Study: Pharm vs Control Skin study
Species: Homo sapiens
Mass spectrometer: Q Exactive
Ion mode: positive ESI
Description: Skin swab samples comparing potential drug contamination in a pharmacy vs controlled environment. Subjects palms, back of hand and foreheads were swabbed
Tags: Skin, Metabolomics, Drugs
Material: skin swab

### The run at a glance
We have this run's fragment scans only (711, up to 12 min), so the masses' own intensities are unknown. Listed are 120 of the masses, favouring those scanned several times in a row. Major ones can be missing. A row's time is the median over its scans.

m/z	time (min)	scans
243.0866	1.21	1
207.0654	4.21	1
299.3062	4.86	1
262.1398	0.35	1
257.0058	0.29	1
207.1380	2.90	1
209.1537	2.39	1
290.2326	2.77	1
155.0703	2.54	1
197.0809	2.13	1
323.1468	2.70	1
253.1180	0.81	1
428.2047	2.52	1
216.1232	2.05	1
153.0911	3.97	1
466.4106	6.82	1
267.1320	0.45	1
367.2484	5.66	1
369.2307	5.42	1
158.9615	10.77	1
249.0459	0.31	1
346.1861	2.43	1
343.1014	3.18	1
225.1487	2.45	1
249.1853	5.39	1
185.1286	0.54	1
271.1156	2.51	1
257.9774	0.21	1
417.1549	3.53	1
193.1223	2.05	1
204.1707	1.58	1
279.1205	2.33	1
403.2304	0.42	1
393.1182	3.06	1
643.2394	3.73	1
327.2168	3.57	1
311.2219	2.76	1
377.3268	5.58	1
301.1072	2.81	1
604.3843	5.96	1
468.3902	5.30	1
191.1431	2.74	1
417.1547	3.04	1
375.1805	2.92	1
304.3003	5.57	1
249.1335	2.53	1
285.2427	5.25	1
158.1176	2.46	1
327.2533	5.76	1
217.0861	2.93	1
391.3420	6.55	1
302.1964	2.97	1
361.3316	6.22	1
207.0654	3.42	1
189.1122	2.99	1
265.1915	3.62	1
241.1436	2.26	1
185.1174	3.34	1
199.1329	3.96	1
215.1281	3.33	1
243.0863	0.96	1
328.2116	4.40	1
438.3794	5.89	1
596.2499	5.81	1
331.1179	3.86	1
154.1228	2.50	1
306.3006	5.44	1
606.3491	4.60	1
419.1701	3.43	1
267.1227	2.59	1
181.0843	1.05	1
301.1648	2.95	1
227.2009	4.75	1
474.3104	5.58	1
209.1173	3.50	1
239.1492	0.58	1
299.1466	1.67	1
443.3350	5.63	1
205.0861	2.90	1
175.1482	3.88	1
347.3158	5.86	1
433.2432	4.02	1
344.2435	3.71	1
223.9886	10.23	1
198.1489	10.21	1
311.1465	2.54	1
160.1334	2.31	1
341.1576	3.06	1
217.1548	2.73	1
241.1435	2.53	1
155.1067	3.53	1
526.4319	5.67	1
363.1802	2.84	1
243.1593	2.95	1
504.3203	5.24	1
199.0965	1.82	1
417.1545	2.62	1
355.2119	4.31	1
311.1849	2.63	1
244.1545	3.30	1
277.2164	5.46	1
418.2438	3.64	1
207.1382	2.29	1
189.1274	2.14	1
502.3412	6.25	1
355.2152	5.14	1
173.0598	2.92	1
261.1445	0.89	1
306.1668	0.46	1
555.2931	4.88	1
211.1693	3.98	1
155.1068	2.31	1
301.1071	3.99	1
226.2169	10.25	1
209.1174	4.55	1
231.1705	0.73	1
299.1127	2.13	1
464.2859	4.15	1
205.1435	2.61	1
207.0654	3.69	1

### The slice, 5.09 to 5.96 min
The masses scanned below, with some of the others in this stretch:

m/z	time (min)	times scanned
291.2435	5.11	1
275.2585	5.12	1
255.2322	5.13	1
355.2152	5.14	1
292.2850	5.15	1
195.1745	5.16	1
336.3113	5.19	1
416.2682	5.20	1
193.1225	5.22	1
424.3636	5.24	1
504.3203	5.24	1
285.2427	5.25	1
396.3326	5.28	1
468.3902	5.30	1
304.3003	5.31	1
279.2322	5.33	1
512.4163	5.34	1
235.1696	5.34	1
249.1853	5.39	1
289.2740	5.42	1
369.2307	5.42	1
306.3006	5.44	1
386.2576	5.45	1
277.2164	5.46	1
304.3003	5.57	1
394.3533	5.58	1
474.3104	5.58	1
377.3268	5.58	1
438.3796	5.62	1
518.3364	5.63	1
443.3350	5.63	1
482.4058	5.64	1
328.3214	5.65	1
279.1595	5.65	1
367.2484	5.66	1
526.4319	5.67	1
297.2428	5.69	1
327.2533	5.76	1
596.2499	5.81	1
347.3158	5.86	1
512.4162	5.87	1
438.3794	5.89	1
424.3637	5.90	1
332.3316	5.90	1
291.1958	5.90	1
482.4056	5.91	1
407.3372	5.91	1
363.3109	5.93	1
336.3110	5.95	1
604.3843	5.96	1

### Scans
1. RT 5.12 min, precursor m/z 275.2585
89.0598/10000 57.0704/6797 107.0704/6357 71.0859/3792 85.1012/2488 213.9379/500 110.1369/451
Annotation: The ion is C16H35O3+. Estimated probability 1.00. Class: Organooxygen compounds.

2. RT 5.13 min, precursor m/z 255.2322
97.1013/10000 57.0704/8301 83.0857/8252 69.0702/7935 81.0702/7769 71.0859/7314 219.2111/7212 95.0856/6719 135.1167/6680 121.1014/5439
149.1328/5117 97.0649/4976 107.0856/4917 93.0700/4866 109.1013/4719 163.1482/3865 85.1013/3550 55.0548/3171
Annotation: The ion is C16H31O2+. Estimated probability 1.00. Class: Fatty Acyls.

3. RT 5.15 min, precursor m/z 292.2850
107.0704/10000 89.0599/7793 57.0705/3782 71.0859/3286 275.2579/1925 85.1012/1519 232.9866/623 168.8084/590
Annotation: The ion is C16H38NO3+. Estimated probability 0.99. Class: Organooxygen compounds.
Candidates for C16H34O3 [M+NH4]+, with the chance of each:
- 45% 2-(2-dodecoxyethoxy)ethanol, CCCCCCCCCCCCOCCOCCO
- 4% 2-[2-(10-methylundecoxy)ethoxy]ethanol, CC(C)CCCCCCCCCOCCOCCO
- 3% 2-[2-(9-methylundecoxy)ethoxy]ethanol, CCC(C)CCCCCCCCOCCOCCO
- 48% none of these

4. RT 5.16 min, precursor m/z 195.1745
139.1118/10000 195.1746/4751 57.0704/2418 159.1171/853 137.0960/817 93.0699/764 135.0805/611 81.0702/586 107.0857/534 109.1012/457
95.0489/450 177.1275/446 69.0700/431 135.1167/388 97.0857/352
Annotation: Fragment formulas: 139.1118 C9H15O+, 137.0960 C9H13O+, 93.0699 C7H9+, 57.0704 C4H9+. The ion is C13H23O+. Estimated probability 1.00.

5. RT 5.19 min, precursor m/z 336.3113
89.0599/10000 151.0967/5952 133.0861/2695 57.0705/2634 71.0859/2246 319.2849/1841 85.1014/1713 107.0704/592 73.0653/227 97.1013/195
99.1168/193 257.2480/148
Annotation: Peaks explained: 319.2849 C18H39O4+, 151.0967 C6H15O4+, 107.0704 C4H11O3+, 85.1014 C6H13+, 71.0859 C5H11+, 57.0705 C4H9+. [M+NH4]+ of C18H38O4: Triethylene Glycol Monododecyl Ether, CCCCCCCCCCCCOCCOCCOCCO, or an isomer much like it. Estimated probability 0.93. Class: Organooxygen compounds.
Candidates for C18H38O4 [M+NH4]+, with the chance of each:
- 35% Triethylene Glycol Monododecyl Ether, CCCCCCCCCCCCOCCOCCOCCO
- 6% 2-[2-[2-(10-methylundecoxy)ethoxy]ethoxy]ethanol, CC(C)CCCCCCCCCOCCOCCOCCO
- 5% 2-[2-[2-(3-methylundecoxy)ethoxy]ethoxy]ethanol, CCCCCCCCC(C)CCOCCOCCOCCO
- 4% 2-[2-[2-(9-methylundecoxy)ethoxy]ethoxy]ethanol, CCC(C)CCCCCCCCOCCOCCOCCO
- 3% 2-[2-[2-(5-methylundecoxy)ethoxy]ethoxy]ethanol, CCCCCCC(C)CCCCOCCOCCOCCO
- 47% none of these

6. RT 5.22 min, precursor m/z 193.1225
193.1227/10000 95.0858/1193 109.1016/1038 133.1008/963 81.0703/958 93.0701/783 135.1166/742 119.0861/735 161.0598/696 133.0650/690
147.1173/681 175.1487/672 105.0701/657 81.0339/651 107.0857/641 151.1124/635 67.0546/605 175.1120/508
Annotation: Assigned ions: 135.1166 C10H15+, 133.1008 C10H13+, 109.1016 C8H13+, 95.0858 C7H11+, 93.0701 C7H9+, 81.0703 C6H9+. The ion is C12H17O2+. Estimated probability 1.00.

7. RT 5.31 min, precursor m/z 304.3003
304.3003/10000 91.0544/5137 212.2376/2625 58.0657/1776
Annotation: Assigned product ions: 212.2376 C14H30N+, 91.0544 C7H7+, 58.0657 C3H8N+. [M]+ of C21H38N: Benzododecinium, CCCCCCCCCCCC[N+](C)(C)Cc1ccccc1, or an isomer much like it. Estimated probability 0.97. Class: Benzene and substituted derivatives.

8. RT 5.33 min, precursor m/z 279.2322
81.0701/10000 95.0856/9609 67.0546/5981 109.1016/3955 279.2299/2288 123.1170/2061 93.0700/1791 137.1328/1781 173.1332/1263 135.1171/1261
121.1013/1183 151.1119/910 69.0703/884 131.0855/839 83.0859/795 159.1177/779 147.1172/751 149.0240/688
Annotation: The ion is C18H31O2+. Estimated probability 1.00. Class: Fatty Acyls.

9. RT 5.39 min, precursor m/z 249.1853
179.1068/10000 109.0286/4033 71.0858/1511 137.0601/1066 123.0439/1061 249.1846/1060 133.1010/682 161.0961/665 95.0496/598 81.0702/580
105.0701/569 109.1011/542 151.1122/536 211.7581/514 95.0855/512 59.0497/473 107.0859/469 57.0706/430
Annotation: The ion is C16H25O2+. Estimated probability 0.99.

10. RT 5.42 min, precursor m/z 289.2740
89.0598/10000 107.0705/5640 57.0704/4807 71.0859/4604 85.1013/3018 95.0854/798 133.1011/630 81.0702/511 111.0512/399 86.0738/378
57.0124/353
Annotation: Peaks explained: 107.0705 C4H11O3+, 71.0859 C5H11+, 57.0704 C4H9+. Ion C17H37O3+, likely [M+H]+ of C17H36O3; structure open. Estimated probability 0.98. Class: Organooxygen compounds.
Candidates for C17H36O3 [M+H]+, with the chance of each:
- 27% 2-(2-tridecoxyethoxy)ethanol, CCCCCCCCCCCCCOCCOCCO
- 73% none of these

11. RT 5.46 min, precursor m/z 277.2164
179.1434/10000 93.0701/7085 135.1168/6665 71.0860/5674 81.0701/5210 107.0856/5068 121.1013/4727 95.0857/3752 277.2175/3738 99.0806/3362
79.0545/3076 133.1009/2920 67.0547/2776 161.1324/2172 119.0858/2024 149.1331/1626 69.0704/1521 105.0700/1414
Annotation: Fragments: 179.1434 C12H19O+, 93.0701 C7H9+. The ion is C18H29O2+. Estimated probability 1.00.

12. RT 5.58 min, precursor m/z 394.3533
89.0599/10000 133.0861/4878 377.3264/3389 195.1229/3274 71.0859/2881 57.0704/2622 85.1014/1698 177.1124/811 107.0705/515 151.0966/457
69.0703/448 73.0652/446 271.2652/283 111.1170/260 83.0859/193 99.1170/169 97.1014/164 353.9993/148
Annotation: Ion C21H48NO5+, likely [M+NH4]+ of C21H44O5; structure open. Estimated probability 0.99. Class: Organooxygen compounds.

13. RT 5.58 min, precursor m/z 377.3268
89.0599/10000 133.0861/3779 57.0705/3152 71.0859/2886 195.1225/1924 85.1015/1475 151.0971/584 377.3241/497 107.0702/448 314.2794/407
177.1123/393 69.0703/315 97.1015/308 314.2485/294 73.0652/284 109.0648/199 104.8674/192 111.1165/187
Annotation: Appears at about the same time as scan 12, and the two masses fit one molecule, C21H44O5, as [M+NH4]+ there and [M+H]+ here. [M+H]+ of C21H44O5; a weak lead is 2-[2-[2-(2-tridecoxyethoxy)ethoxy]ethoxy]ethanol, CCCCCCCCCCCCCOCCOCCOCCOCCO or something close to it. Estimated probability 0.58. Class: Organooxygen compounds.

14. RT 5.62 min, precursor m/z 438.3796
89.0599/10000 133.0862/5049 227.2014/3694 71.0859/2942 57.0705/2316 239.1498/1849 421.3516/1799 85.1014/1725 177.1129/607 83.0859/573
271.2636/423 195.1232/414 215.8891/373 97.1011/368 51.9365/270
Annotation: Fragments: 239.1498 C10H23O6+, 227.2014 C14H27O2+, 85.1014 C6H13+, 83.0859 C6H11+, 71.0859 C5H11+, 57.0705 C4H9+. Ion C23H52NO6+, likely [M+NH4]+ of C23H48O6; structure open. Estimated probability 0.97. Class: Organooxygen compounds.

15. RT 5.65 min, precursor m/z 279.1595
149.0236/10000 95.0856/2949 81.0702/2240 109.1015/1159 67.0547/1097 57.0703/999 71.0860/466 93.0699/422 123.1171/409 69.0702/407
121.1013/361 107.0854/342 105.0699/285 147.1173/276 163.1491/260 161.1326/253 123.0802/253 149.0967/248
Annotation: C16H22O4, [M+H]+: Dibutyl phthalate or an isomer (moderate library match). CCCCOC(=O)c1ccccc1C(=O)OCCCC. (Benzenoids / Benzene and substituted derivatives)

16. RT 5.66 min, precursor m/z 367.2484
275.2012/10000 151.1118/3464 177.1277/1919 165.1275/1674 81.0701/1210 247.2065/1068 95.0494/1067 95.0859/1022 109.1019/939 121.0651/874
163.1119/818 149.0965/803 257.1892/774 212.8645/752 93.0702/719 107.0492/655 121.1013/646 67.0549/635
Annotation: The ion is C21H35O5+. Estimated probability 1.00.

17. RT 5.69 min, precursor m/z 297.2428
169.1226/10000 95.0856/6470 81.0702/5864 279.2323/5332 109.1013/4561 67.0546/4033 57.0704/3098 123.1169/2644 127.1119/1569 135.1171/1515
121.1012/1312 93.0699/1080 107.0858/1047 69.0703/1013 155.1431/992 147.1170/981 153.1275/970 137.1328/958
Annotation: The ion is C18H33O3+. Estimated probability 1.00.

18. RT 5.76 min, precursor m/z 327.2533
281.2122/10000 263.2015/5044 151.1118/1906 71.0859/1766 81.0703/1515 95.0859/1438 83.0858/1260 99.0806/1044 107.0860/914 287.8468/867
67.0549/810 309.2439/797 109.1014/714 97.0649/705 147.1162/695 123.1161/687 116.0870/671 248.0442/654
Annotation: Ion C19H35O4+, likely [M+H]+ of C19H34O4; structure open. Estimated probability 0.89.

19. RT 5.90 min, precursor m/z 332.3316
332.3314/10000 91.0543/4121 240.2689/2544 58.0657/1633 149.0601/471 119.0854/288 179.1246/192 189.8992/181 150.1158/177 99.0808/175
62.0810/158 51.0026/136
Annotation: Fragment formulas: 240.2689 C16H34N+, 119.0854 C9H11+, 91.0543 C7H7+, 58.0657 C3H8N+. [M]+ of C23H42N: Benzyl-dimethyl-tetradecylammonium, CCCCCCCCCCCCCC[N+](C)(C)Cc1ccccc1, or an isomer much like it. Estimated probability 0.94. Class: Benzene and substituted derivatives.

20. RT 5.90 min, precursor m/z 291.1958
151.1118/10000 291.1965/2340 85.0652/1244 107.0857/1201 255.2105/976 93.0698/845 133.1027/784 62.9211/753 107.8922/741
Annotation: Fragments: 151.1118 C10H15O+, 107.0857 C8H11+, 93.0698 C7H9+, 85.0652 C5H9O+. The ion is C18H27O3+. Estimated probability 0.94.
Candidates for C18H26O3 [M+H]+, with the chance of each:
- 8% CC12CCCC1=C1OC(=O)C3CC(O)CCC3(C)C1CC2
- 6% 1-(6-oxaspiro[4.5]decan-9-yl)-3-phenoxypropan-1-ol, OC(CCOc1ccccc1)C1CCOC2(CCCC2)C1
- 5% C#CC(OC(=O)C1C(C=C(C)C)C1(C)C)C(C)=CCCO (in silico)
- 3% 8-[(4-methoxyphenyl)methoxy]-2,6-dimethylocta-2,6-dien-1-ol, COc1ccc(COCC=C(C)CCC=C(C)CO)cc1
- 78% none of these

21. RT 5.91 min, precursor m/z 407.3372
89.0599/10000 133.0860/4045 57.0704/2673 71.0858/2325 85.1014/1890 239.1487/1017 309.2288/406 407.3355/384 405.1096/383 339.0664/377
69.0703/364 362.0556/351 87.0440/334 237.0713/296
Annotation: Formula C22H46O6, ion [M+H]+. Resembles Laureth-5 (CCCCCCCCCCCCOCCOCCOCCOCCOCCO) but not peak for peak; possibly an isomer. Chain, branch and double-bond positions are not determined. Compound class: Organic oxygen compounds > Organooxygen compounds.

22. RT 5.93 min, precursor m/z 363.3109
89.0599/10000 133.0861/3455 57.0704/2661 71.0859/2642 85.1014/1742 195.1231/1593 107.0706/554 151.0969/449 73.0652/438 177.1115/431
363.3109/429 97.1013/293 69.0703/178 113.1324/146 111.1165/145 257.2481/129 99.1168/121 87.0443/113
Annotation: Fragments: 195.1231 C8H19O5+, 85.1014 C6H13+, 71.0859 C5H11+, 57.0704 C4H9+. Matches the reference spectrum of 3,6,9,12-Tetraoxatetracosan-1-ol. Formula C20H42O5, ion [M+H]+, structure CCCCCCCCCCCCOCCOCCOCCOCCO. The spectrum does not place double bonds or branches.

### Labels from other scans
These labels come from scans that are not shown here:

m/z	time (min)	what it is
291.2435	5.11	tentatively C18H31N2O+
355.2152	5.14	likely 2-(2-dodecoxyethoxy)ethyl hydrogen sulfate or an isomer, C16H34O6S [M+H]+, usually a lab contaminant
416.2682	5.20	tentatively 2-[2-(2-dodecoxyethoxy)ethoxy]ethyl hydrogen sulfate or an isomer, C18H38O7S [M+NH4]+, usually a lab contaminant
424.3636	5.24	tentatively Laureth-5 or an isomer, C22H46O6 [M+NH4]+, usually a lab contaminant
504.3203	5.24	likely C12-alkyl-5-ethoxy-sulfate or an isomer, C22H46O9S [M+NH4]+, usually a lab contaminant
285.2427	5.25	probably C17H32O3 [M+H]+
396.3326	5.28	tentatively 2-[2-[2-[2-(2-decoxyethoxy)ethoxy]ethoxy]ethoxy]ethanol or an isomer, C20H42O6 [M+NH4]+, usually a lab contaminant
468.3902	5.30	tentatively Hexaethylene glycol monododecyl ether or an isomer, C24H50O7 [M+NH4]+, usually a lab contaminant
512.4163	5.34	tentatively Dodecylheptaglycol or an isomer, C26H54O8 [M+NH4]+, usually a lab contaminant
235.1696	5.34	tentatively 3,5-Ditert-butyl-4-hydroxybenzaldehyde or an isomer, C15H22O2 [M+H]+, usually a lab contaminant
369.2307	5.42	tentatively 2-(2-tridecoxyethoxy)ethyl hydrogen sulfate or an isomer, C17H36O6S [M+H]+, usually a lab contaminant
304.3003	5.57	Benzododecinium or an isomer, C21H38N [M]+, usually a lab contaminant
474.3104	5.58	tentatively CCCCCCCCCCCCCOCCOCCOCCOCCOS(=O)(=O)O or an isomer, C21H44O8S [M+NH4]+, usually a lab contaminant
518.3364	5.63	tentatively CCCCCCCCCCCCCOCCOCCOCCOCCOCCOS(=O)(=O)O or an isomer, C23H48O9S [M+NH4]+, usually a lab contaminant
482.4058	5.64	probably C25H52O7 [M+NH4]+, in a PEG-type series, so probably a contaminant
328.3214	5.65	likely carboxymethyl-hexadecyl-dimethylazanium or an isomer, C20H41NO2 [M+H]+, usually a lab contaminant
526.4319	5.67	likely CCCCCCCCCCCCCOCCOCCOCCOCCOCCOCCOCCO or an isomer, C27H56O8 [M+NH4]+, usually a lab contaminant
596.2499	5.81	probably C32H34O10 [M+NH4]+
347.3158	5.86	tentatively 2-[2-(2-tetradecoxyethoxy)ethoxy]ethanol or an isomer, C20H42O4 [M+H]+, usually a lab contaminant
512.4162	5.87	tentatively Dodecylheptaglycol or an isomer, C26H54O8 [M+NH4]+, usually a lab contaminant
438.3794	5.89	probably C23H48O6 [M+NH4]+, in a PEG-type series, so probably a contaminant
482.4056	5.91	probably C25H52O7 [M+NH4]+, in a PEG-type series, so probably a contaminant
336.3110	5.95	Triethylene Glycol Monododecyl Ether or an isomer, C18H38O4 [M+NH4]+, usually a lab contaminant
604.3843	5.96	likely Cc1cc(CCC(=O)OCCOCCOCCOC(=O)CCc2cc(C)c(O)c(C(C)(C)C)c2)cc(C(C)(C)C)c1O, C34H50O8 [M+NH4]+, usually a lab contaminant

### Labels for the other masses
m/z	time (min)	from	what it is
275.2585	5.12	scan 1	C16H35O3+
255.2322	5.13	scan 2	C16H31O2+
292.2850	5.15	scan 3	C16H38NO3+
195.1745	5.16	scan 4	C13H23O+
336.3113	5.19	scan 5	Triethylene Glycol Monododecyl Ether or an isomer, C18H38O4 [M+NH4]+, usually a lab contaminant
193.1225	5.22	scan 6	C12H17O2+
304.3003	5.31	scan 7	Benzododecinium or an isomer, C21H38N [M]+, usually a lab contaminant
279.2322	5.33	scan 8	C18H31O2+
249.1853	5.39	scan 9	C16H25O2+
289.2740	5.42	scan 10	probably C17H36O3 [M+H]+
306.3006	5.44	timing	probably [M+NH4]+ of the molecule that gives 289.2740 (C17H36O3)
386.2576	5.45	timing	probably [M+NH4]+ of the molecule that gives 369.2307 (tentatively 2-(2-tridecoxyethoxy)ethyl hydrogen sulfate or an isomer), usually a lab contaminant
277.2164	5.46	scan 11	C18H29O2+
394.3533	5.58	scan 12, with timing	probably [M+NH4]+ of the molecule that gives 377.3268 (C21H44O5), usually a lab contaminant
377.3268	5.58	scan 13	tentatively 2-[2-[2-(2-tridecoxyethoxy)ethoxy]ethoxy]ethanol or an isomer, C21H44O5 [M+H]+, usually a lab contaminant
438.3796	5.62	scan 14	probably C23H48O6 [M+NH4]+, in a PEG-type series, so probably a contaminant
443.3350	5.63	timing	probably [M+Na]+ of the molecule that gives 438.3796 (C23H48O6), in a PEG-type series, so probably a contaminant
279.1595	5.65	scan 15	tentatively Dibutyl phthalate or an isomer, C16H22O4 [M+H]+, usually a lab contaminant
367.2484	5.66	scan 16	C21H35O5+
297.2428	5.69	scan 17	C18H33O3+
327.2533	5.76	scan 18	probably C19H34O4 [M+H]+
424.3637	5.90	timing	probably [M+NH4]+ of the molecule that gives 407.3372 (tentatively Laureth-5 or an isomer), usually a lab contaminant
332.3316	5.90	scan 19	Benzyl-dimethyl-tetradecylammonium or an isomer, C23H42N [M]+, usually a lab contaminant
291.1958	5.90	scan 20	C18H27O3+
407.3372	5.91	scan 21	tentatively Laureth-5 or an isomer, C22H46O6 [M+H]+, usually a lab contaminant
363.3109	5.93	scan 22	putatively 3,6,9,12-Tetraoxatetracosan-1-ol or an isomer, C20H42O5 [M+H]+, usually a lab contaminant

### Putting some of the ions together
- At 5.42 min, 2 masses probably come from one molecule, C17H36O3: 289.2740 [M+H]+ and 306.3006 [M+NH4]+.
- At 5.42 min, 2 masses probably come from one molecule, tentatively 2-(2-tridecoxyethoxy)ethyl hydrogen sulfate or an isomer (C17H36O6S), usually a lab contaminant: 369.2307 [M+H]+ and 386.2576 [M+NH4]+.
- At 5.58 min, 2 masses probably come from one molecule, tentatively 2-[2-[2-(2-tridecoxyethoxy)ethoxy]ethoxy]ethanol or an isomer (C21H44O5), usually a lab contaminant: 377.3268 [M+H]+ and 394.3533 [M+NH4]+.
- At 5.62 min, 2 masses probably come from one molecule, C23H48O6, in a PEG-type series, so probably a contaminant: 438.3796 [M+NH4]+ and 443.3350 [M+Na]+.
- At 5.91 min, 2 masses probably come from one molecule, tentatively Laureth-5 or an isomer (C22H46O6), usually a lab contaminant: 407.3372 [M+H]+ and 424.3637 [M+NH4]+.